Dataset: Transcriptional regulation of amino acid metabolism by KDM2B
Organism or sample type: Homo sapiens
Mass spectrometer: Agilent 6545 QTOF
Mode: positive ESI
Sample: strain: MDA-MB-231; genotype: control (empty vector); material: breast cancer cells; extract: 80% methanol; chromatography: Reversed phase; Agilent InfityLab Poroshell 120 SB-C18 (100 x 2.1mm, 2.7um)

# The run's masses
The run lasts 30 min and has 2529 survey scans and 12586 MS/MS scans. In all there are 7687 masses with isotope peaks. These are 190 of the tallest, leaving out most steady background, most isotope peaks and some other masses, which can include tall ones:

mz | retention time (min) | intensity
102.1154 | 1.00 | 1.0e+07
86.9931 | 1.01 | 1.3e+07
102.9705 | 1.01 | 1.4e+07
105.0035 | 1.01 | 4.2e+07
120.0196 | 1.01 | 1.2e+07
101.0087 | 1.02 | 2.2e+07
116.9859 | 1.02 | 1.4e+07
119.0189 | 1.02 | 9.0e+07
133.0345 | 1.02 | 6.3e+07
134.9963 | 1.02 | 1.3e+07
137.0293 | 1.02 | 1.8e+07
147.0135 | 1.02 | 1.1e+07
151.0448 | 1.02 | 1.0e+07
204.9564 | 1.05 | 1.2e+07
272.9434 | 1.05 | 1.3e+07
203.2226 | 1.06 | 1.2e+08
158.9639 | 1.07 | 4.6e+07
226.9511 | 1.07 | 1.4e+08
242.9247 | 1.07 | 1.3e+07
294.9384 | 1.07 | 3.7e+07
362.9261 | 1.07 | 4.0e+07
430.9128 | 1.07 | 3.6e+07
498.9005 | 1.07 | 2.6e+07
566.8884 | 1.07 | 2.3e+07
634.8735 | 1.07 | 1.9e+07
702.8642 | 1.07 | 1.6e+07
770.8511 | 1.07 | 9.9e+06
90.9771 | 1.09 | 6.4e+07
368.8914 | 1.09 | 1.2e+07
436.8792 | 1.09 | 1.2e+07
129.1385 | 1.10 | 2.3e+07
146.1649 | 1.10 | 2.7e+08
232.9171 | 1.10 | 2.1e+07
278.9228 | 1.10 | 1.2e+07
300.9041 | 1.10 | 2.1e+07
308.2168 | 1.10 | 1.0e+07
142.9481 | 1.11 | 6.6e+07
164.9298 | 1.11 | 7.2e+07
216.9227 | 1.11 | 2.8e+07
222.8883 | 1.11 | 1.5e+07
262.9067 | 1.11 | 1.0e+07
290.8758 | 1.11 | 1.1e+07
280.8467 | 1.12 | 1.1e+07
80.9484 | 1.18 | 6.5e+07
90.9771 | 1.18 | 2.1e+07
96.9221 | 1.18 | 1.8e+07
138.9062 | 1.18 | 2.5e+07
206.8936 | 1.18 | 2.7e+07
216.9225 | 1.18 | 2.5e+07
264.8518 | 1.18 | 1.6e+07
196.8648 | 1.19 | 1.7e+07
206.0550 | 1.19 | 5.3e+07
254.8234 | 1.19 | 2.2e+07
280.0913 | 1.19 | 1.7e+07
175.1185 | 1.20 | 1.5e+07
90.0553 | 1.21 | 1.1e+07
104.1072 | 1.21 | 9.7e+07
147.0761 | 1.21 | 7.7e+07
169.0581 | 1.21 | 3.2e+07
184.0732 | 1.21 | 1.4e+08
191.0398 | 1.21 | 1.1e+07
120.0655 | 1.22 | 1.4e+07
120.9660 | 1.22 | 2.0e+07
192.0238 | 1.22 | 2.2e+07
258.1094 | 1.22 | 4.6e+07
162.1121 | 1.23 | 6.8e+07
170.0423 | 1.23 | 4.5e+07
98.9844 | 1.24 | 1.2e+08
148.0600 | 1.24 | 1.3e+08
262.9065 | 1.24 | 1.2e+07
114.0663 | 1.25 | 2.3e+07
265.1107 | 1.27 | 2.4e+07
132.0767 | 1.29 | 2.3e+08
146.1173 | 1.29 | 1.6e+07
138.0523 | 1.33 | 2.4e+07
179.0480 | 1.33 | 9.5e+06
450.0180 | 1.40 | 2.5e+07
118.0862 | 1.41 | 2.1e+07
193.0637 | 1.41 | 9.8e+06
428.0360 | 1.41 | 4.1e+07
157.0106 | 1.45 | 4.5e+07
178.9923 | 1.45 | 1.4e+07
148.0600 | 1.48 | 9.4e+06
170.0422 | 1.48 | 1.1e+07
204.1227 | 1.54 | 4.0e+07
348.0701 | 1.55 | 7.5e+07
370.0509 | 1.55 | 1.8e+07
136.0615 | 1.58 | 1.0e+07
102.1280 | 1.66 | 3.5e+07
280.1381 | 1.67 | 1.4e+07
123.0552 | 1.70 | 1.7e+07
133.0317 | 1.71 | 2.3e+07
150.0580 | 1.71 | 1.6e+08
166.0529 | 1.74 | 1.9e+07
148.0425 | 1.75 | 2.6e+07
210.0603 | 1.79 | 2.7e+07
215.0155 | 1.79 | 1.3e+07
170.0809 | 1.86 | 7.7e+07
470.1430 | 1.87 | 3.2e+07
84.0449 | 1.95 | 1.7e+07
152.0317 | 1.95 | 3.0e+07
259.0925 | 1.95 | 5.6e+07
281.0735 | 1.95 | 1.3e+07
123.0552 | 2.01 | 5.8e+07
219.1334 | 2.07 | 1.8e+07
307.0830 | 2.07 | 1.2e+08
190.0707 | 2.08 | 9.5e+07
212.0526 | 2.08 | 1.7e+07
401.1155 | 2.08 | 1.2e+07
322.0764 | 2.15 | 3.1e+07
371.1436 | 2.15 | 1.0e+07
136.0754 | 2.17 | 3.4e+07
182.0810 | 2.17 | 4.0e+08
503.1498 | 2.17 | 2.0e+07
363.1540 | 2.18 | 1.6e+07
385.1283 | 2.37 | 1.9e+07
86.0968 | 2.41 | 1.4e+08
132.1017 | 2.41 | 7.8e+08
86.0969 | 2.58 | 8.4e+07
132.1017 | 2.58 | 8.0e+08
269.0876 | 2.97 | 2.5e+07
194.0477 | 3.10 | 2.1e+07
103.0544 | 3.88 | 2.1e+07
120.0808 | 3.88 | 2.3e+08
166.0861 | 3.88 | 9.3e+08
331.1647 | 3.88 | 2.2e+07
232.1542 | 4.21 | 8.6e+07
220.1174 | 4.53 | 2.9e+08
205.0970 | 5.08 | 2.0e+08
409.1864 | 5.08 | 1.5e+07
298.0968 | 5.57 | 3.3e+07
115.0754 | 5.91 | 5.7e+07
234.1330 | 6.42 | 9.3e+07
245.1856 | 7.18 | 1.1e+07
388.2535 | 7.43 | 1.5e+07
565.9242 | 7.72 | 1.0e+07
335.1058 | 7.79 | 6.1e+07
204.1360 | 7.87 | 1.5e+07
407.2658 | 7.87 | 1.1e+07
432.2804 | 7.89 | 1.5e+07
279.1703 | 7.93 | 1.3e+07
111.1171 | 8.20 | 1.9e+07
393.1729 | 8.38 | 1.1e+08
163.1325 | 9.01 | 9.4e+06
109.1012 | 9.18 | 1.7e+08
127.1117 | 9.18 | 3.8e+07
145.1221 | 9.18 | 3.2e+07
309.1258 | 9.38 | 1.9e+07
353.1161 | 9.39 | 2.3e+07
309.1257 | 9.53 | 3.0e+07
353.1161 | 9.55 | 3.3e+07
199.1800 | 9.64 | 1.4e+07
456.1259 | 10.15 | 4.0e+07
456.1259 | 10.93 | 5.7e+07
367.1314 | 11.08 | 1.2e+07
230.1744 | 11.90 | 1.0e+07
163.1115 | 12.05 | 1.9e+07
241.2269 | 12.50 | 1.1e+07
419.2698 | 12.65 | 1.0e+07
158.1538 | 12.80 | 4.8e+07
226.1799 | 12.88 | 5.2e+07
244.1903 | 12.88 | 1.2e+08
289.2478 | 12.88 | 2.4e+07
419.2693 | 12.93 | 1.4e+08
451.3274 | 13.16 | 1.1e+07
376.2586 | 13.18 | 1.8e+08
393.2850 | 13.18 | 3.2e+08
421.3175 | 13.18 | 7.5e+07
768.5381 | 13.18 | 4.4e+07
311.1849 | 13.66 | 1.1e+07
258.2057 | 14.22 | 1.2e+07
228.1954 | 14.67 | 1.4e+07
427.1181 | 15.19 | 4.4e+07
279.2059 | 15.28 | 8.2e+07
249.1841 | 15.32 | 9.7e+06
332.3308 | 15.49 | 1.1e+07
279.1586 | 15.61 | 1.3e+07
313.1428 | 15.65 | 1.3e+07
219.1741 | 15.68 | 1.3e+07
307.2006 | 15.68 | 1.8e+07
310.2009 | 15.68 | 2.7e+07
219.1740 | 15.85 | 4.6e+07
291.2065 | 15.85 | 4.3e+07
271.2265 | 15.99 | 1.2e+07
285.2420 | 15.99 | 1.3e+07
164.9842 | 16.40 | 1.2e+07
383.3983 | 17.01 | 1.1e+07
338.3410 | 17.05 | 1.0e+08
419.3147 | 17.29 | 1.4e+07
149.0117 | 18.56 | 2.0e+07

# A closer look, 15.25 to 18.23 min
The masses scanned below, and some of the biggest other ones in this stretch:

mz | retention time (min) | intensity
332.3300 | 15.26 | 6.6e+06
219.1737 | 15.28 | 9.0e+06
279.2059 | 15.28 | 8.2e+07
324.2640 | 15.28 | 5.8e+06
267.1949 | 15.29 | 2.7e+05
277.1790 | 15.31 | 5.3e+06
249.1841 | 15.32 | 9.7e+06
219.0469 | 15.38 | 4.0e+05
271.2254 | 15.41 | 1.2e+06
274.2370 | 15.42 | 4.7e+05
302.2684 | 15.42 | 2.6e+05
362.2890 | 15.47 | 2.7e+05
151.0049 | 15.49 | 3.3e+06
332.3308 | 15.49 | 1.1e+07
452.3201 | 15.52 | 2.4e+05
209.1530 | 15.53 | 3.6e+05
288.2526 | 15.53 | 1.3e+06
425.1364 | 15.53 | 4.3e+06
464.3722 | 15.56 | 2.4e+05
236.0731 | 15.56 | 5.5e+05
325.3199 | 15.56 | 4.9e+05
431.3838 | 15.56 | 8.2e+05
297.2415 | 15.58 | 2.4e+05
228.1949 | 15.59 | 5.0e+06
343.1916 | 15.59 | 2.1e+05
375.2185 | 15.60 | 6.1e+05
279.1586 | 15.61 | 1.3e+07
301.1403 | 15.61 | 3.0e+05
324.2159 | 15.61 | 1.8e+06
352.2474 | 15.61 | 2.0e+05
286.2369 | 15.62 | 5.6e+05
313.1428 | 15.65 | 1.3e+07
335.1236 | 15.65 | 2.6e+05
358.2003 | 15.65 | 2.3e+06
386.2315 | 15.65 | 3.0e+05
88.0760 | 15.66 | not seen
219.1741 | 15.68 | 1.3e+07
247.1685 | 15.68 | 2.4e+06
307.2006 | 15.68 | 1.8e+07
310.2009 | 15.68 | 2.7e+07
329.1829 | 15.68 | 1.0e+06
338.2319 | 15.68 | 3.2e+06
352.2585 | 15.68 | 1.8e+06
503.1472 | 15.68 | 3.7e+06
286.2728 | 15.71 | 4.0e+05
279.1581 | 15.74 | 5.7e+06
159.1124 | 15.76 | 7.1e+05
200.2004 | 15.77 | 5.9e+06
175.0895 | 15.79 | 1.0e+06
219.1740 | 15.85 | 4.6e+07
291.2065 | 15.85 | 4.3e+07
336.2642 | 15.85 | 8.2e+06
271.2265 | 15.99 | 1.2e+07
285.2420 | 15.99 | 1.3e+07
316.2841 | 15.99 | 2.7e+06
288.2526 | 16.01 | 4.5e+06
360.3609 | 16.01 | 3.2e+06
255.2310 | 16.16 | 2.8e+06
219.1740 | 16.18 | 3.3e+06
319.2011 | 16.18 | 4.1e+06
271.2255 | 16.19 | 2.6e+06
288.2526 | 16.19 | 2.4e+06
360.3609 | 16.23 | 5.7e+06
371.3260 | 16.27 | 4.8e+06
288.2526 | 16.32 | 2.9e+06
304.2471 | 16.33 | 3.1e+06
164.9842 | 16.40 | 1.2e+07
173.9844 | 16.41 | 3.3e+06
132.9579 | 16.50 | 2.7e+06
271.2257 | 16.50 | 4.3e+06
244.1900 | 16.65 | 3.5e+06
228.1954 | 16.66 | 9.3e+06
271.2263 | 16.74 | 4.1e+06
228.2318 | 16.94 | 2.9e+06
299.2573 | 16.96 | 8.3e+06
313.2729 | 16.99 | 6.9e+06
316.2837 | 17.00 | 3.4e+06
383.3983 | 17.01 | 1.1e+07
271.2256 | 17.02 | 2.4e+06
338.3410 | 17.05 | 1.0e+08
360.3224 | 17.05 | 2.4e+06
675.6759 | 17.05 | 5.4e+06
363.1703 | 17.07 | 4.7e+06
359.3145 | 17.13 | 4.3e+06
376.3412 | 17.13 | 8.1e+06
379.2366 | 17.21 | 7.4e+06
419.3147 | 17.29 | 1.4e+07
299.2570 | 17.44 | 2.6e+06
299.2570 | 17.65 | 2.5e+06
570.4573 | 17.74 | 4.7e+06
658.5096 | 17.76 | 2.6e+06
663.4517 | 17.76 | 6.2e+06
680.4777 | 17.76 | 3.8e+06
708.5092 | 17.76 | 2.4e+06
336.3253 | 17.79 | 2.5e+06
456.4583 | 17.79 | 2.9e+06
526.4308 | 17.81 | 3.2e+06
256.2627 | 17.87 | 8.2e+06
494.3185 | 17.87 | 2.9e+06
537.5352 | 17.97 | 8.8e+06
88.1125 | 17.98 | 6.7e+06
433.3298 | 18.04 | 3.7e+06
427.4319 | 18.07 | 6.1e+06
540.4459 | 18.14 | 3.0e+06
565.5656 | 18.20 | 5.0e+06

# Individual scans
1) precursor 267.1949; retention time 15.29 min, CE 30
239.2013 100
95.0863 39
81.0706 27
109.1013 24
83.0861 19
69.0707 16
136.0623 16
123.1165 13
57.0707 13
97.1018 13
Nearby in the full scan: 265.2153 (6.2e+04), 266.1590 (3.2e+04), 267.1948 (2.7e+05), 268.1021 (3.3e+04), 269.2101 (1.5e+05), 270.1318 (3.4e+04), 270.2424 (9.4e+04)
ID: Composition C16H27O3+; not identified further. Confidence 1.00.
Peak assignments:
57.0707 C4H9+
69.0707 C5H9+
81.0706 C6H9+
83.0861 C6H11+
95.0863 C7H11+
97.1018 C7H13+
109.1013 C8H13+
123.1165 C9H15+
239.2013 C15H27O2+ (loss of CO)

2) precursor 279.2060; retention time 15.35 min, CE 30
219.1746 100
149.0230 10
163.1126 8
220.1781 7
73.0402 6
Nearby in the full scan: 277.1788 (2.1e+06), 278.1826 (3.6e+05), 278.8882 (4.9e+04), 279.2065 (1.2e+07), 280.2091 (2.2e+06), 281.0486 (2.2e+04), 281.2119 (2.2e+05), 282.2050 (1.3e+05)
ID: Likely formula C16H26N2O2 ([M+H]+, ion C16H27N2O2+). Confidence 0.97. Likely class: Benzene and substituted derivatives.
Peak assignments:
73.0402 C2H5N2O+
163.1126 C11H15O+
219.1746 C15H23O+ (loss of CH4N2O)

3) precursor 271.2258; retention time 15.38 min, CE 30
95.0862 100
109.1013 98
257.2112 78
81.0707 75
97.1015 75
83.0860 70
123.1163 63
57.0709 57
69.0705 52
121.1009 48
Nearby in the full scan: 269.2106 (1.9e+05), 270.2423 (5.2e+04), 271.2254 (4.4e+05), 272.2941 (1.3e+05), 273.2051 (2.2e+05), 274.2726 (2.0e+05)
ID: Likely formula C16H30O3 ([M+H]+, ion C16H31O3+). Confidence 0.95. Likely class: Fatty Acyls.
Peak assignments:
57.0709 C4H9+
69.0705 C5H9+
81.0707 C6H9+
83.0860 C6H11+
95.0862 C7H11+
97.1015 C7H13+
109.1013 C8H13+
121.1009 C9H13+
123.1163 C9H15+
257.2112 C15H29O3+ (loss of CH2)

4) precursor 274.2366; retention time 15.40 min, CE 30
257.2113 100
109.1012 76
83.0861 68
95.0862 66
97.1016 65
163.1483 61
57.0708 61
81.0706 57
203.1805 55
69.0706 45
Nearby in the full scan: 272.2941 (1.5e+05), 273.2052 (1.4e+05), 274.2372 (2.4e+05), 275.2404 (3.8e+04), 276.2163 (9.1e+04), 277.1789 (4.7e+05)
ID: Composition C15H32NO3+; not identified further. Confidence 0.99.
Peak assignments:
57.0708 C4H9+
69.0706 C5H9+
81.0706 C6H9+
83.0861 C6H11+
95.0862 C7H11+
97.1016 C7H13+
109.1012 C8H13+
163.1483 C12H19+
203.1805 C15H23+
257.2113 C15H29O3+ (loss of NH3)

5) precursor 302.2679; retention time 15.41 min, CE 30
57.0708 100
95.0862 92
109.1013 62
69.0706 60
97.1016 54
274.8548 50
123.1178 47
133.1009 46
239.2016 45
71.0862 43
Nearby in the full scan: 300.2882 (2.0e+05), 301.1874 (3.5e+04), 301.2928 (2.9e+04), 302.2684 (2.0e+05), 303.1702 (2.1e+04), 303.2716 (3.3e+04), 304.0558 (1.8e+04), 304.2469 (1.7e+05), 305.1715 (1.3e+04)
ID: Composition C17H36NO3+; not identified further. Confidence 0.93.
Peak assignments:
57.0708 C4H9+
69.0706 C5H9+
71.0862 C5H11+
95.0862 C7H11+
97.1016 C7H13+
109.1013 C8H13+
123.1178 C9H15+
133.1009 C10H13+
239.2016 C15H27O2+

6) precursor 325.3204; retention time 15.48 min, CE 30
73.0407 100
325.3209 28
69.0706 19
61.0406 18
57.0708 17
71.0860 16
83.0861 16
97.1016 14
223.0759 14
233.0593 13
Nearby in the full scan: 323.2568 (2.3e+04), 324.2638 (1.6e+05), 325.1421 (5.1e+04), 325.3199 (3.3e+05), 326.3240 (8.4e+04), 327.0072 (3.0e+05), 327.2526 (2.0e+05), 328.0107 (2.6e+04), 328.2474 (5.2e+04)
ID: Tentative composition C20H41N2O+. This spectrum alone may not be enough to confirm it. Confidence 0.82.
Ranked candidates for C20H40N2O [M+H]+:
[(Z)-nonadec-9-enyl]urea, CCCCCCCCCC=CCCCCCCCCNC(N)=O, p=28%
something else, p=72%
Peak assignments:
57.0708 C4H9+
69.0706 C5H9+
71.0860 C5H11+
73.0407 C2H5N2O+
83.0861 C6H11+
97.1016 C7H13+
325.3209 C20H41N2O+ (precursor)

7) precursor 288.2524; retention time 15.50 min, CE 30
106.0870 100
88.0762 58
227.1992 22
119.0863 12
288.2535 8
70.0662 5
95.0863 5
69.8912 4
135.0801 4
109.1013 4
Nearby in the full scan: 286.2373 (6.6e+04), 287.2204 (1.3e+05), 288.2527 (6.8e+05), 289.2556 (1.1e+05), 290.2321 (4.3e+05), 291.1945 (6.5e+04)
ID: [M+H]+, C16H33NO3, CCCCCCCCCCCC(=O)N(CCO)CCO, Lauryl diethanolamide [level 2] Branching and double-bond position are not determined by this spectrum. Class: Fatty Acyls.
Peak assignments:
70.0662 C4H8N+
88.0762 C4H10NO+
95.0863 C7H11+
106.0870 C4H12NO2+
109.1013 C8H13+
288.2535 C16H34NO3+ (precursor)

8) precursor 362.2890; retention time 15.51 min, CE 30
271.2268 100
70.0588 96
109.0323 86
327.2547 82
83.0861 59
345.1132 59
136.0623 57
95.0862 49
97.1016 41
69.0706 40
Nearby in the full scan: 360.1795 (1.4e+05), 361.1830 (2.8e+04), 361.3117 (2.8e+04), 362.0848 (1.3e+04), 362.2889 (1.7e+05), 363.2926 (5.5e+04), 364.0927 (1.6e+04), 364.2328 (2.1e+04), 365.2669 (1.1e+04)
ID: Tentative composition C19H40NO5+. Confidence 0.58.
Peak assignments:
69.0706 C5H9+
83.0861 C6H11+
95.0862 C7H11+
97.1016 C7H13+
271.2268 C16H31O3+ (loss of C3H9NO2)
327.2547 C19H35O4+ (loss of H2O + NH3)

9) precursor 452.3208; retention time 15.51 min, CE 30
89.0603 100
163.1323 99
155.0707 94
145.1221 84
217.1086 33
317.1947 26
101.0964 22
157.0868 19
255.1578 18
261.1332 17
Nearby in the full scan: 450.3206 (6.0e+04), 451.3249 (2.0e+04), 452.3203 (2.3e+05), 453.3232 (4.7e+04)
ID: Likely Bis[2-(2-butoxyethoxy)ethyl] hexandioate, CCCCOCCOCCOC(=O)CCCCC(=O)OCCOCCOCCCC (C22H42O8, [M+NH4]+). Confidence 0.70.
Ranked candidates for C22H42O8 [M+NH4]+:
Bis[2-(2-butoxyethoxy)ethyl] hexandioate, CCCCOCCOCCOC(=O)CCCCC(=O)OCCOCCOCCCC, p=70%
bis[2-(2-butoxyethoxy)ethyl] 2-propylpropanedioate, CCCCOCCOCCOC(=O)C(CCC)C(=O)OCCOCCOCCCC, p=3%
something else, p=27%
Peak assignments:
89.0603 C4H9O2+
101.0964 C6H13O+ from *CCOCCCC
145.1221 C8H17O2+ from *CCOCCOCCCC
155.0707 C8H11O3+
157.0868 C8H13O3+
217.1086 C10H17O5+

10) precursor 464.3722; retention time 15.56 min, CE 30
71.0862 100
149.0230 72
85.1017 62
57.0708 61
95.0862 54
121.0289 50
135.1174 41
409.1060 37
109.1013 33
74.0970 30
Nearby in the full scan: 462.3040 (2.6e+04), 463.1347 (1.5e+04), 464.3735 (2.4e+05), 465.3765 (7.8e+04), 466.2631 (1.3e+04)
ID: Composition C28H50NO4+; not identified further. Confidence 1.00.
Peak assignments:
57.0708 C4H9+
71.0862 C5H11+
85.1017 C6H13+
95.0862 C7H11+
109.1013 C8H13+
121.0289 C7H5O2+
135.1174 C10H15+
149.0230 C8H5O3+

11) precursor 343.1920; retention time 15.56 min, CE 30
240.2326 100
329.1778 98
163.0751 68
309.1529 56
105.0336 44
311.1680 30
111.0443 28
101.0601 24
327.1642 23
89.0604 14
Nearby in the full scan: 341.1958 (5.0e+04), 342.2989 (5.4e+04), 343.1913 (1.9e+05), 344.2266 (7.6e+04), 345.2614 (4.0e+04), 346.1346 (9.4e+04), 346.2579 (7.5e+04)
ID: Losses from the precursor: CH4O to 311.1680. Small ions: 111.0443 C6H7O2+, 101.0601 C5H9O2+, 89.0604 C4H9O2+.

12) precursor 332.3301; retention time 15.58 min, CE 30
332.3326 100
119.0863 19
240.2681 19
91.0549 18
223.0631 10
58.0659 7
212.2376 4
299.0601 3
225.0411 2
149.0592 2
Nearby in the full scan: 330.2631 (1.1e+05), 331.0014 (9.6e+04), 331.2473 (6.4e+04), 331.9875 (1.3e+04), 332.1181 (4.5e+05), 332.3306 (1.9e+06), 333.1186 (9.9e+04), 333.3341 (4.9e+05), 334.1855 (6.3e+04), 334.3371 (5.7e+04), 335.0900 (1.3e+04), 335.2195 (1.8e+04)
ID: Tentatively dodecyl-[(4-ethylphenyl)methyl]-dimethylazanium, CCCCCCCCCCCC[N+](C)(C)Cc1ccc(CC)cc1 or a related isomer (C23H42N, [M]+). Confidence 0.67. Likely class: Benzene and substituted derivatives. This scan alone may not settle the call.
Peak assignments:
58.0659 C3H8N+
91.0549 C7H7+
119.0863 C9H11+
212.2376 C14H30N+
332.3326 C23H42N+ (precursor)

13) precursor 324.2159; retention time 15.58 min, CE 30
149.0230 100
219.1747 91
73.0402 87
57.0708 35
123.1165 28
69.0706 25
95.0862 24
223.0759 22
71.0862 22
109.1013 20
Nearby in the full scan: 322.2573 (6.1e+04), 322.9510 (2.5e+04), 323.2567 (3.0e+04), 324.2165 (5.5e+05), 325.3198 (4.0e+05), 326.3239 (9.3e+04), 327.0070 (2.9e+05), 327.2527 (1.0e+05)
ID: Tentative composition C18H30NO4+. Confidence 0.56.
Peak assignments:
57.0708 C4H9+
69.0706 C5H9+
71.0862 C5H11+
95.0862 C7H11+
109.1013 C8H13+
123.1165 C9H15+
149.0230 C8H5O3+
219.1747 C15H23O+

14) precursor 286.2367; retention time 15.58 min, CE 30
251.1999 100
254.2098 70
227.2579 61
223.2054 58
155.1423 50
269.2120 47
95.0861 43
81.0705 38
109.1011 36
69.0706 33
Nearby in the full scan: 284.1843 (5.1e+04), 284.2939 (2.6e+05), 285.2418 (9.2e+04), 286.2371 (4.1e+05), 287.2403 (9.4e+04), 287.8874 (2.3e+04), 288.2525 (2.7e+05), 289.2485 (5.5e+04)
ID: Composition C16H32NO3+; not identified further. Confidence 0.94.
Peak assignments:
69.0706 C5H9+
81.0705 C6H9+
95.0861 C7H11+
109.1011 C8H13+
223.2054 C15H27O+ (loss of CH5NO2)
269.2120 C16H29O3+ (loss of NH3)

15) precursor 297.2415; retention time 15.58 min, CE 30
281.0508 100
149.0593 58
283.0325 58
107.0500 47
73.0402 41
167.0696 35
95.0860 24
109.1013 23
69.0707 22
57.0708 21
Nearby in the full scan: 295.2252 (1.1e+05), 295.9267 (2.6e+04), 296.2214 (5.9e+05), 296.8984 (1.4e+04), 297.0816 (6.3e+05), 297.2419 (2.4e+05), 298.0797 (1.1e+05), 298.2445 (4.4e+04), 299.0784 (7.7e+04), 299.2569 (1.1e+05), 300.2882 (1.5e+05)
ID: Composition C18H33O3+; not identified further. The spectrum may be mixed.

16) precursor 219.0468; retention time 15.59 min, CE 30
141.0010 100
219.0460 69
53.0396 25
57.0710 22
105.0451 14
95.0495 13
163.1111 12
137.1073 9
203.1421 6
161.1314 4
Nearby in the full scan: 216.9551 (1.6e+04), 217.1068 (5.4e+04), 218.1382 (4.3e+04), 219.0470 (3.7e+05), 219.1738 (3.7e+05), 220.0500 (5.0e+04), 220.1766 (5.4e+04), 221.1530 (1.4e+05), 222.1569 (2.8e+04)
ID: [M+H]+ of C12H10O2S; best candidate, uncertain: Diphenylsulfone, O=S(=O)(c1ccccc1)c1ccccc1. This spectrum alone may not be enough to confirm it. Confidence 0.64.
Ranked candidates for C12H10O2S [M+H]+:
Diphenylsulfone, O=S(=O)(c1ccccc1)c1ccccc1, p=64%
something else, p=36%
Peak assignments:
53.0396 C4H5+
95.0495 C6H7O+
141.0010 C6H5O2S+ (loss of C6H6)
219.0460 C12H11O2S+ (precursor)

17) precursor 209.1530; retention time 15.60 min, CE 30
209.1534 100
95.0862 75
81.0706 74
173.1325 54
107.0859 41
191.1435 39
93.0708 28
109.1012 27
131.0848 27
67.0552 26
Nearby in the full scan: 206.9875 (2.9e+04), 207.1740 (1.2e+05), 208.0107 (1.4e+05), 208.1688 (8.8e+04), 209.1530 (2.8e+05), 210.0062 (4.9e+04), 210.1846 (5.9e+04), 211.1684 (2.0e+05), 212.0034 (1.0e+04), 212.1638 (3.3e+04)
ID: Composition C13H21O2+; not identified further. Confidence 1.00.
Peak assignments:
67.0552 C5H7+
81.0706 C6H9+
93.0708 C7H9+
95.0862 C7H11+
107.0859 C8H11+
109.1012 C8H13+
173.1325 C13H17+ (loss of 2 H2O)
191.1435 C13H19O+ (loss of H2O)
209.1534 C13H21O2+ (precursor)

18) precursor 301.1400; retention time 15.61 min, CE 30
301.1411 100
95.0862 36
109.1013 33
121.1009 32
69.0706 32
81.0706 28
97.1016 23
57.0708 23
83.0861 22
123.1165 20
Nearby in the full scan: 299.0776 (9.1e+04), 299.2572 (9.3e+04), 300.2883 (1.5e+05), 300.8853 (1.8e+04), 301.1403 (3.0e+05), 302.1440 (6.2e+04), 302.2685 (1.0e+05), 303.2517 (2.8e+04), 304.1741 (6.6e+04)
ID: Tentative composition C16H22NaO4+. Confidence 0.53.
Peak assignments:
57.0708 C4H9+
69.0706 C5H9+
81.0706 C6H9+
83.0861 C6H11+
95.0862 C7H11+
97.1016 C7H13+
109.1013 C8H13+
121.1009 C9H13+
123.1165 C9H15+
301.1411 C16H22NaO4+ (precursor)

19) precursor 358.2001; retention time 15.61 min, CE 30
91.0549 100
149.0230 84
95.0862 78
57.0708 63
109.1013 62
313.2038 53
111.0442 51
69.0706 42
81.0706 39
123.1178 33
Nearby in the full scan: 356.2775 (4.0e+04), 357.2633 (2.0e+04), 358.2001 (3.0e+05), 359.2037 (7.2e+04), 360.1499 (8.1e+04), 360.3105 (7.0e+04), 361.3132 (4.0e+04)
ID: Tentative composition C21H28NO4+. Confidence 0.88.
Peak assignments:
57.0708 C4H9+
69.0706 C5H9+
81.0706 C6H9+
91.0549 C7H7+
95.0862 C7H11+
109.1013 C8H13+
111.0442 C6H7O2+
123.1178 C9H15+
149.0230 C8H5O3+
313.2038 C20H27NO2+•

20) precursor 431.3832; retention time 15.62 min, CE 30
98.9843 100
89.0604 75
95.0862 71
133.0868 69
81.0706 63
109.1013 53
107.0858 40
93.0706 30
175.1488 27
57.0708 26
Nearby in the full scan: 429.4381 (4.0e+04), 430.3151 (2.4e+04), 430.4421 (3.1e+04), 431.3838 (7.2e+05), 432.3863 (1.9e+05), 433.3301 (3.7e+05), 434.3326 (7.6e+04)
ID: Tentative composition C24H51N2O4+. This spectrum alone may not be enough to confirm it. Confidence 0.67.
Peak assignments:
57.0708 C4H9+
81.0706 C6H9+
93.0706 C7H9+
95.0862 C7H11+
107.0858 C8H11+
109.1013 C8H13+
175.1488 C13H19+

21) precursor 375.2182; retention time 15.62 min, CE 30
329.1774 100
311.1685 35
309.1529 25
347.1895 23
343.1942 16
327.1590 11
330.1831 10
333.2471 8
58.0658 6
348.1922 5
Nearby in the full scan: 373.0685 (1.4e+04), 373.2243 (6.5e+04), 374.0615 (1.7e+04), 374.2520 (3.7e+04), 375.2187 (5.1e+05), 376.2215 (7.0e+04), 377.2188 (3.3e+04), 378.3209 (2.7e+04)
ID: Losses from the precursor: C2H4 to 347.1895, CH4O to 343.1942, C2H6O to 329.1774. Small ions: 58.0658 C3H8N+.

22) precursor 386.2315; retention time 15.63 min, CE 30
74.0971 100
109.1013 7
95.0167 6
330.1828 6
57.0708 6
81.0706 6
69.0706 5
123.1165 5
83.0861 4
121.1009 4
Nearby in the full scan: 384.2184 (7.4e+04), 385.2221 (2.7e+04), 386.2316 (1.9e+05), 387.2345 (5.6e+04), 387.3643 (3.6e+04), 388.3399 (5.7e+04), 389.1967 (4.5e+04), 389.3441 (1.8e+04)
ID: Formula candidates: C23H32NO4+ 0.80. If C23H32NO4+: fragments: 123.1165 C9H15+, 121.1009 C9H13+, 109.1013 C8H13+, 83.0861 C6H11+, 81.0706 C6H9+, 74.0971 C4H12N+, 69.0706 C5H9+, 57.0708 C4H9+.

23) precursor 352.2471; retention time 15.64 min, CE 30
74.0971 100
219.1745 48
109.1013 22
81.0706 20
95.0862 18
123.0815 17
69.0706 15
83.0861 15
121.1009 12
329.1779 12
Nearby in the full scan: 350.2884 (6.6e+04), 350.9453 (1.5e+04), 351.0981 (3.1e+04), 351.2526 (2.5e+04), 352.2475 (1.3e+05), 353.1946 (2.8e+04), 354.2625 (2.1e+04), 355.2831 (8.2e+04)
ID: Composition C20H34NO4+; not identified further. Confidence 0.99.
Peak assignments:
69.0706 C5H9+
81.0706 C6H9+
83.0861 C6H11+
95.0862 C7H11+
109.1013 C8H13+
121.1009 C9H13+
123.0815 C8H11O+
219.1745 C15H23O+

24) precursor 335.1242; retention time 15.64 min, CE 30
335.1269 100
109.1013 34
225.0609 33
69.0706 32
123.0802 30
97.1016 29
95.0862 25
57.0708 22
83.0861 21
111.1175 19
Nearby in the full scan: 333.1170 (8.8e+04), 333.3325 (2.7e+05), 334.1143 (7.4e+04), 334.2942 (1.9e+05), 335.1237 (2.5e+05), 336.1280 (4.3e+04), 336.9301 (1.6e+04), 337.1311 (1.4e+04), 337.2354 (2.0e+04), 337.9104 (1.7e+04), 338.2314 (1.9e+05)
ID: Likely Benzyl butyl phthalate, CCCCOC(=O)c1ccccc1C(=O)OCc1ccccc1 or a close isomer (C19H20O4, [M+Na]+). Confidence 0.87. Likely class: Benzene and substituted derivatives. Another ion of the same compound would help confirm this.
Peak assignments:
57.0708 C4H9+
69.0706 C5H9+
83.0861 C6H11+
95.0862 C7H11+
97.1016 C7H13+
109.1013 C8H13+
111.1175 C8H15+
123.0802 C8H11O+
335.1269 C19H20NaO4+ (precursor)

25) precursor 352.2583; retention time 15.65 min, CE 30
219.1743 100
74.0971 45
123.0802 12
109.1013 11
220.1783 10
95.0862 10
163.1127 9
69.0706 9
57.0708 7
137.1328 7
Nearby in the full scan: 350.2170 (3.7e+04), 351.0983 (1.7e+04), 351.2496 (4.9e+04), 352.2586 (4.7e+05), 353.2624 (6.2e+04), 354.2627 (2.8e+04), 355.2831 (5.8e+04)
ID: Formula candidates: C19H34N3O3+ 0.68. The first would be C19H33N3O3 as [M+H]+. If C19H34N3O3+: fragment formulas: 219.1743 C15H23O+, 163.1127 C11H15O+, 137.1328 C10H17+, 123.0802 C8H11O+, 109.1013 C8H13+, 95.0862 C7H11+, 74.0971 C4H12N+, 69.0706 C5H9+, 57.0708 C4H9+.

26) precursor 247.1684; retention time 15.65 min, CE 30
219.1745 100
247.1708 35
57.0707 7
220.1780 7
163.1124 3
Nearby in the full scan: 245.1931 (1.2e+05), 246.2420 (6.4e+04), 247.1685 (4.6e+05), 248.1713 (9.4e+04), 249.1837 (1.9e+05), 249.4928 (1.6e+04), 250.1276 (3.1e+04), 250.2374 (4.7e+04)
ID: Composition C16H23O2+; not identified further. Confidence 0.99.
Ranked candidates for C16H22O2 [M+H]+:
CC(C)(C)c1cc(C=O)c(C(C)(C)C)cc1C=O (in silico), p=11%
something else, p=89%
Peak assignments:
57.0707 C4H9+
219.1745 C15H23O+ (loss of CO)
247.1708 C16H23O2+ (precursor)

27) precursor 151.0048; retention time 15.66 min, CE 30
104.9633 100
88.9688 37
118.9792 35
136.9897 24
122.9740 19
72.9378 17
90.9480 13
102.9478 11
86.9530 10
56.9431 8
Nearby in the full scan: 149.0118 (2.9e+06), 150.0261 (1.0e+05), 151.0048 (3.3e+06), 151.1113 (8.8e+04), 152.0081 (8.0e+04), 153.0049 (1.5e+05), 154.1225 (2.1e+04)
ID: Reads as inorganic or metal-containing ion. Confidence 0.80.

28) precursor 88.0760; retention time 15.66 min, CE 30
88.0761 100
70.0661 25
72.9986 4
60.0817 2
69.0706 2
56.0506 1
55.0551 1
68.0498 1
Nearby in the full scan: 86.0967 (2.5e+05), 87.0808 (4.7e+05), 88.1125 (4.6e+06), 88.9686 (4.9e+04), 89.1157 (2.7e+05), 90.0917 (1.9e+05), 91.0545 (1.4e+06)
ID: Losses from the precursor: H2O to 70.0661.

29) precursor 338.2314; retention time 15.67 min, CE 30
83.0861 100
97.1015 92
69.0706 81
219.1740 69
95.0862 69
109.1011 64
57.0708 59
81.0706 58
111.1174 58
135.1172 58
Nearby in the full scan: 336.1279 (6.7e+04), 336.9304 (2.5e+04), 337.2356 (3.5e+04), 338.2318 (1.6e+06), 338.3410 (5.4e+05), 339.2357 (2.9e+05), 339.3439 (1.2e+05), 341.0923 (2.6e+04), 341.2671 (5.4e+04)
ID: Composition C19H32NO4+; not identified further. Confidence 0.99.
Peak assignments:
57.0708 C4H9+
69.0706 C5H9+
81.0706 C6H9+
83.0861 C6H11+
95.0862 C7H11+
97.1015 C7H13+
109.1011 C8H13+
111.1174 C8H15+
135.1172 C10H15+

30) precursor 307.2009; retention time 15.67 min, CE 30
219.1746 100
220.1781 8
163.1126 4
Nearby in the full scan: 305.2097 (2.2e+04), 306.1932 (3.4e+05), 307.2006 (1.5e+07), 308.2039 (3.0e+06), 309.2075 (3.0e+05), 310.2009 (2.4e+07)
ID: Likely formula C17H26N2O3 ([M+H]+, ion C17H27N2O3+). Another ion of the same compound would help confirm this. Confidence 0.73.
Peak assignments:
163.1126 C11H15O+
219.1746 C15H23O+ (loss of C2H4N2O2)

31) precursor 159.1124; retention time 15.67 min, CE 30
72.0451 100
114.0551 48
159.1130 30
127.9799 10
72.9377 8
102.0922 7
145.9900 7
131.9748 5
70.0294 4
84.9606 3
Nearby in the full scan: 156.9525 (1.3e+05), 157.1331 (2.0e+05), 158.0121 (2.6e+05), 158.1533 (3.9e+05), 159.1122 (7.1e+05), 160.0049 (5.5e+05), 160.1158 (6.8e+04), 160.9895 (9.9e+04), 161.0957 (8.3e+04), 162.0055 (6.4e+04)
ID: [M+H]+ of C7H14N2O2; best candidate, uncertain: N,N-dimethylmorpholine-4-carboxamide, CN(C)C(=O)N1CCOCC1. Confidence 0.55.
Ranked candidates for C7H14N2O2 [M+H]+:
N,N-dimethylmorpholine-4-carboxamide, CN(C)C(=O)N1CCOCC1, p=55%
something else, p=45%
Peak assignments:
72.0451 C3H6NO+ (loss of C4H9NO)
102.0922 C5H12NO+ (loss of C2H3NO)
114.0551 C5H8NO2+ (loss of C2H7N)
159.1130 C7H15N2O2+ (precursor)

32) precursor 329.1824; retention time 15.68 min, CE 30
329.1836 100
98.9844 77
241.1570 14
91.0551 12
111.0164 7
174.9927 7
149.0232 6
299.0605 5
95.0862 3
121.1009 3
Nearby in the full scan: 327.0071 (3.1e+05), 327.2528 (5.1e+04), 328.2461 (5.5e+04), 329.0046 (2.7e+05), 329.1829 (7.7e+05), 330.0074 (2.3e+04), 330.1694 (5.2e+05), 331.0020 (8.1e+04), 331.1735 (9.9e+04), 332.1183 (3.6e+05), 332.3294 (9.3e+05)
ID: Appears at about the same time as scan 30, and together they fit one molecule, C17H26N2O3, as [M+H]+ there and [M+Na]+ here. So this ion is probably C17H26N2NaO3+.
Peak assignments:
91.0551 C7H7+
95.0862 C7H11+
111.0164 C2H4N2NaO2+
121.1009 C9H13+
149.0232 C8H5O3+
241.1570 C15H22NaO+ (loss of C2H4N2O2)
329.1836 C17H26N2NaO3+ (precursor)

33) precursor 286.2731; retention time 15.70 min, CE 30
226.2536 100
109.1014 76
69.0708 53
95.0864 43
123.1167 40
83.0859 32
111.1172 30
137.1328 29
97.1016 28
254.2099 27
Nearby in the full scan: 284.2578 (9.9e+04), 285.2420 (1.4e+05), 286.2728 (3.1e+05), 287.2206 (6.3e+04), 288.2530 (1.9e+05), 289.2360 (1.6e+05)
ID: Composition C17H36NO2+; not identified further. Confidence 0.99.
Peak assignments:
69.0708 C5H9+
83.0859 C6H11+
95.0864 C7H11+
97.1016 C7H13+
109.1014 C8H13+
111.1172 C8H15+
123.1167 C9H15+
137.1328 C10H17+
226.2536 C15H32N+ (loss of C2H4O2)

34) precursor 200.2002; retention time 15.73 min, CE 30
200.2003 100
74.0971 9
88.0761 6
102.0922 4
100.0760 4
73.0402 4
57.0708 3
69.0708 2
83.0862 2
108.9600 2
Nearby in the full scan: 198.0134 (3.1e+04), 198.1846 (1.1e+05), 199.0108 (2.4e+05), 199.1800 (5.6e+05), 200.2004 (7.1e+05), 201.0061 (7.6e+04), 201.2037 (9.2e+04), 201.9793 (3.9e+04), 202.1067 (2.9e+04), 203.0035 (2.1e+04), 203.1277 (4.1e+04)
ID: Composition C12H26NO+; not identified further. Confidence 0.93.
Peak assignments:
57.0708 C4H9+
69.0708 C5H9+
74.0971 C4H12N+
83.0862 C6H11+
88.0761 C4H10NO+
100.0760 C5H10NO+
102.0922 C5H12NO+ (loss of C7H14)
200.2003 C12H26NO+ (precursor)

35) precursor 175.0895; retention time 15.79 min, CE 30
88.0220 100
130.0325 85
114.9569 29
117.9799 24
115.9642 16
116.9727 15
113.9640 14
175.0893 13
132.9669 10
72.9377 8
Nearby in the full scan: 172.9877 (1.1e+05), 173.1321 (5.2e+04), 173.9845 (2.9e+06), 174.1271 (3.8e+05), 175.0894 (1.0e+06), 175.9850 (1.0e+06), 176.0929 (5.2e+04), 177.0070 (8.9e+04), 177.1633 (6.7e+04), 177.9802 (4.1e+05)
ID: [M+H]+ of C7H14N2OS; best candidate, uncertain: N,N-dimethylmorpholine-4-carbothioamide, CN(C)C(=S)N1CCOCC1. Confidence 0.54.
Ranked candidates for C7H14N2OS [M+H]+:
N,N-dimethylmorpholine-4-carbothioamide, CN(C)C(=S)N1CCOCC1, p=54%
something else, p=46%
Peak assignments:
88.0220 C3H6NS+ (loss of C4H9NO)
130.0325 C5H8NOS+ (loss of C2H7N)
175.0893 C7H15N2OS+ (precursor)

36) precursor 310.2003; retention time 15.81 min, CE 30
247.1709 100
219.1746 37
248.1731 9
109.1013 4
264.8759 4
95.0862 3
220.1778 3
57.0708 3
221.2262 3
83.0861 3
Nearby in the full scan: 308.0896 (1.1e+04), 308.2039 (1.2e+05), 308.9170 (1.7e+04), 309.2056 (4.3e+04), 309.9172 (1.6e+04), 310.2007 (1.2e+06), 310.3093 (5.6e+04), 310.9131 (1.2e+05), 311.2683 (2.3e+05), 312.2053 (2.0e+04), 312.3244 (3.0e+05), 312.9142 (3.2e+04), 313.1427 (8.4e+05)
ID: Likely formula C17H24O4 ([M+NH4]+, ion C17H28NO4+). Confidence 0.96.
Peak assignments:
109.1013 C8H13+
219.1746 C15H23O+ (loss of C2H5NO3)
247.1709 C16H23O2+ (loss of CH5NO2)

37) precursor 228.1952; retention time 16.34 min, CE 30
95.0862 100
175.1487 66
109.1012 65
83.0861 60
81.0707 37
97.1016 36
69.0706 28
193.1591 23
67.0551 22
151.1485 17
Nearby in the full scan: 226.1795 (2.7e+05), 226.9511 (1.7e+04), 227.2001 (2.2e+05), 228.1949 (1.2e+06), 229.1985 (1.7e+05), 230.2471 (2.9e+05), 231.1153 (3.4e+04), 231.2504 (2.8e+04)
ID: Composition C13H26NO2+; not identified further. Confidence 1.00. Likely class: Fatty Acyls.
Peak assignments:
67.0551 C5H7+
69.0706 C5H9+
81.0707 C6H9+
83.0861 C6H11+
95.0862 C7H11+
97.1016 C7H13+
109.1012 C8H13+
151.1485 C11H19+ (loss of C2H7NO2)
175.1487 C13H19+ (loss of 2 H2O + NH3)
193.1591 C13H21O+ (loss of H2O + NH3)

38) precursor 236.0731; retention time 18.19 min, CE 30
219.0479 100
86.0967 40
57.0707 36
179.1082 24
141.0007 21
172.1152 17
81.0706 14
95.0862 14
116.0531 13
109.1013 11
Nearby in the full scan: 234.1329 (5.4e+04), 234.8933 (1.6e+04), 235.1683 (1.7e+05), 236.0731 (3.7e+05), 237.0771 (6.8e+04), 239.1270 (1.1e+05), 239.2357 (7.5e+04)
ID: Tentative composition C12H14NO2S+. Confidence 0.79.
Ranked candidates for C12H10O2S [M+NH4]+:
Diphenylsulfone, O=S(=O)(c1ccccc1)c1ccccc1, p=48%
something else, p=52%
Peak assignments:
57.0707 C4H9+
81.0706 C6H9+
95.0862 C7H11+
141.0007 C6H5O2S+ (loss of C6H9N)
219.0479 C12H11O2S+ (loss of NH3)

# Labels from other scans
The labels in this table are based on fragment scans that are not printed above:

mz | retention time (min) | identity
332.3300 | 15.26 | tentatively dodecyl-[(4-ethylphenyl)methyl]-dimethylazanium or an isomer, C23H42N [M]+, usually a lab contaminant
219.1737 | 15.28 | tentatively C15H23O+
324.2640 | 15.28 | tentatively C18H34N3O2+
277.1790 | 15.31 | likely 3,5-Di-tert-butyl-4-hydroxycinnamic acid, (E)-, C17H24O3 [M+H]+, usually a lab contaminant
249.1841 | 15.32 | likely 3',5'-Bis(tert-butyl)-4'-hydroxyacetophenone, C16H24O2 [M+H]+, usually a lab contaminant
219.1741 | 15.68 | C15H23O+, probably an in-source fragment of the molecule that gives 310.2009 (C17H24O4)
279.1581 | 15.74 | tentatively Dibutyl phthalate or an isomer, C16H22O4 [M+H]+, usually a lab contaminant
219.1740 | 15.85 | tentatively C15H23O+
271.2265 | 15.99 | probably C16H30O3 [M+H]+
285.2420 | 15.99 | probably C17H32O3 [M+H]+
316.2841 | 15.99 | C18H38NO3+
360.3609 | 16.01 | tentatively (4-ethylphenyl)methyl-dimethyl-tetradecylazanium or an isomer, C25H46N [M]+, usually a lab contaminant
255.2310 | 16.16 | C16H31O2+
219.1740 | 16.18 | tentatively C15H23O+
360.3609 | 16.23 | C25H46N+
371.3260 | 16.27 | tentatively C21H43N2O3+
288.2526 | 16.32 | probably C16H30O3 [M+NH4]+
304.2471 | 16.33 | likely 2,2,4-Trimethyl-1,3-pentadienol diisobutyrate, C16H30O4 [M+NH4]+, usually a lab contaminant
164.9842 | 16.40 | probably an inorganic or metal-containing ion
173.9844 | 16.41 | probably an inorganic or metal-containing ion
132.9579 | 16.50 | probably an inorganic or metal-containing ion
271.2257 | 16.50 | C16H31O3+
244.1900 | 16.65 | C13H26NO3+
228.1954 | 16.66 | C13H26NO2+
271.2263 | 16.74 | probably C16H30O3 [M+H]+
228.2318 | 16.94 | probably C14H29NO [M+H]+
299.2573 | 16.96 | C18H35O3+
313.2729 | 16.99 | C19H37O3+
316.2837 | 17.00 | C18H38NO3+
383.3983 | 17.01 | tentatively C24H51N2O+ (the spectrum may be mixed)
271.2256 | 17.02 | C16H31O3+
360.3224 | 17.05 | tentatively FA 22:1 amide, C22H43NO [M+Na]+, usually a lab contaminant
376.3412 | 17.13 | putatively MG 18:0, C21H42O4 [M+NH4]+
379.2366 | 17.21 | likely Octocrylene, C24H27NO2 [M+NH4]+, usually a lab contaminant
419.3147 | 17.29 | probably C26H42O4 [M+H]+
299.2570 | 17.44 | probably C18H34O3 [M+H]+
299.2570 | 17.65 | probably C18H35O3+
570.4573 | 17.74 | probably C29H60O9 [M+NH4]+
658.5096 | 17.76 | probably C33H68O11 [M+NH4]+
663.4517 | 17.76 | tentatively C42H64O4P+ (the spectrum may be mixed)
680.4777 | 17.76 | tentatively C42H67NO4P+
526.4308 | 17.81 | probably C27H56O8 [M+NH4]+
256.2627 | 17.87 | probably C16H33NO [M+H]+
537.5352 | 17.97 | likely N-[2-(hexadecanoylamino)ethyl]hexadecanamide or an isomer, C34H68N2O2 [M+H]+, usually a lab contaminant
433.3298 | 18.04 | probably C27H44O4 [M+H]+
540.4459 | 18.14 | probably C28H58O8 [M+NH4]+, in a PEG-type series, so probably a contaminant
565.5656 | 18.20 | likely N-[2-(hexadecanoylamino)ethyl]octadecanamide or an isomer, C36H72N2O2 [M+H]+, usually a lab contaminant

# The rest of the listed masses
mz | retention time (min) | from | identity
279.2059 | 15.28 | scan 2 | probably C16H26N2O2 [M+H]+
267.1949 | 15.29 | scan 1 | C16H27O3+
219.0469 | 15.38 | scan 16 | tentatively Diphenylsulfone, C12H10O2S [M+H]+, usually a lab contaminant
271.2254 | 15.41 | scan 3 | probably C16H30O3 [M+H]+
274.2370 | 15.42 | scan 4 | C15H32NO3+
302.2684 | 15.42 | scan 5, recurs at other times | C17H36NO3+ (perhaps background, or a peak's tail)
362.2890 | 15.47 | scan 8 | tentatively C19H40NO5+
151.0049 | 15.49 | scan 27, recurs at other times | probably an inorganic or metal-containing ion (perhaps background, or a peak's tail)
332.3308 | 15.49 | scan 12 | tentatively dodecyl-[(4-ethylphenyl)methyl]-dimethylazanium or an isomer, C23H42N [M]+, usually a lab contaminant
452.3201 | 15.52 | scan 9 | likely Bis[2-(2-butoxyethoxy)ethyl] hexandioate, C22H42O8 [M+NH4]+, usually a lab contaminant
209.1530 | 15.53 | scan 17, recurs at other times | C13H21O2+ (perhaps background, or a peak's tail)
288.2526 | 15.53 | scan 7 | putatively Lauryl diethanolamide or an isomer, C16H33NO3 [M+H]+, usually a lab contaminant
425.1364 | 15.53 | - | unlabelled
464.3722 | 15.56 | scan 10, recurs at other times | C28H50NO4+ (perhaps background, or a peak's tail)
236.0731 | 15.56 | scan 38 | tentatively C12H14NO2S+
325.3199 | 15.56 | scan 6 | tentatively C20H41N2O+
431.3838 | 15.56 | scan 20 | tentatively C24H51N2O4+
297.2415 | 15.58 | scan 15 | probably C18H33O3+ (the spectrum may be mixed)
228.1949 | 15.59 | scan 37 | C13H26NO2+
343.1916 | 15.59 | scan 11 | unlabelled
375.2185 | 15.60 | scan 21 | unlabelled
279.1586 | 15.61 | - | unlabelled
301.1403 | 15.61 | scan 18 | tentatively C16H22NaO4+
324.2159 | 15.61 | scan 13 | tentatively C18H30NO4+
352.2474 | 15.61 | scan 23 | C20H34NO4+
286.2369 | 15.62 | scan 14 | C16H32NO3+
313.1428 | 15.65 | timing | probably [M+H]+ of the molecule that gives 335.1236 (likely Benzyl butyl phthalate or an isomer), usually a lab contaminant
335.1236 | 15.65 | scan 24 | likely Benzyl butyl phthalate or an isomer, C19H20O4 [M+Na]+, usually a lab contaminant
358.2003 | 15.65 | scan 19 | tentatively C21H28NO4+
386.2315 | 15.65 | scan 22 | unlabelled
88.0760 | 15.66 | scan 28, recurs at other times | unlabelled (perhaps background, or a peak's tail)
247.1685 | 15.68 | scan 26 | C16H23O2+
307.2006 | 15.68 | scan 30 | probably C17H26N2O3 [M+H]+
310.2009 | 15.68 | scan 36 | probably C17H24O4 [M+NH4]+
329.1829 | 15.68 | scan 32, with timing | probably [M+Na]+ of the molecule that gives 307.2006 (C17H26N2O3)
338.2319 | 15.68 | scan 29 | C19H32NO4+
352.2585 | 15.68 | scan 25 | unlabelled
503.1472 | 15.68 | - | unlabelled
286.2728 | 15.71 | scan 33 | C17H36NO2+
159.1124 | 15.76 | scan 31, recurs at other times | tentatively N,N-dimethylmorpholine-4-carboxamide, C7H14N2O2 [M+H]+ (perhaps background, or a peak's tail)
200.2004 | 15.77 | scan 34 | C12H26NO+
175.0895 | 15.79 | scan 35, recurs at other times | tentatively N,N-dimethylmorpholine-4-carbothioamide, C7H14N2OS [M+H]+ (perhaps background, or a peak's tail)
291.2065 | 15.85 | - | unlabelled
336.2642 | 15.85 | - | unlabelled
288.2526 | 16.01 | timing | probably [M+NH4]+ of the molecule that gives 271.2265 (C16H30O3)
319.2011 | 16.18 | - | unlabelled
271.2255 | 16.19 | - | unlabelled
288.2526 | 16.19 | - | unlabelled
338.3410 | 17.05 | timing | probably [M+H]+ of the molecule that gives 360.3224 (tentatively FA 22:1 amide), usually a lab contaminant
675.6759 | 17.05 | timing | probably [2M+H]+ of the molecule that gives 360.3224 (tentatively FA 22:1 amide), usually a lab contaminant
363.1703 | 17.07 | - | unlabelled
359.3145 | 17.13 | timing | probably [M+H]+ of the molecule that gives 376.3412 (putatively MG 18:0)
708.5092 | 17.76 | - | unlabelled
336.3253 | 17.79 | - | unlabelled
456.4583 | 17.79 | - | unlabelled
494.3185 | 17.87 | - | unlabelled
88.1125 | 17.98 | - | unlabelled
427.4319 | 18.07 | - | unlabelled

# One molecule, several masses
- At 15.65 min, 2 masses probably come from one molecule, likely Benzyl butyl phthalate or an isomer (C19H20O4), usually a lab contaminant: 335.1236 [M+Na]+ and 313.1428 [M+H]+.
- At 15.68 min, 2 masses probably come from one molecule, C17H24O4: 310.2009 [M+NH4]+ and 219.1741 fragment.
- At 15.68 min, 2 masses probably come from one molecule, C17H26N2O3: 307.2006 [M+H]+ and 329.1829 [M+Na]+.
- At 15.99 min, 2 masses probably come from one molecule, C16H30O3: 271.2265 [M+H]+ and 288.2526 [M+NH4]+.
- At 17.05 min, 3 masses probably come from one molecule, tentatively FA 22:1 amide (C22H43NO), usually a lab contaminant: 360.3224 [M+Na]+, 338.3410 [M+H]+ and 675.6759 [2M+H]+.
- At 17.13 min, 2 masses probably come from one molecule, putatively MG 18:0 (C21H42O4): 376.3412 [M+NH4]+ and 359.3145 [M+H]+.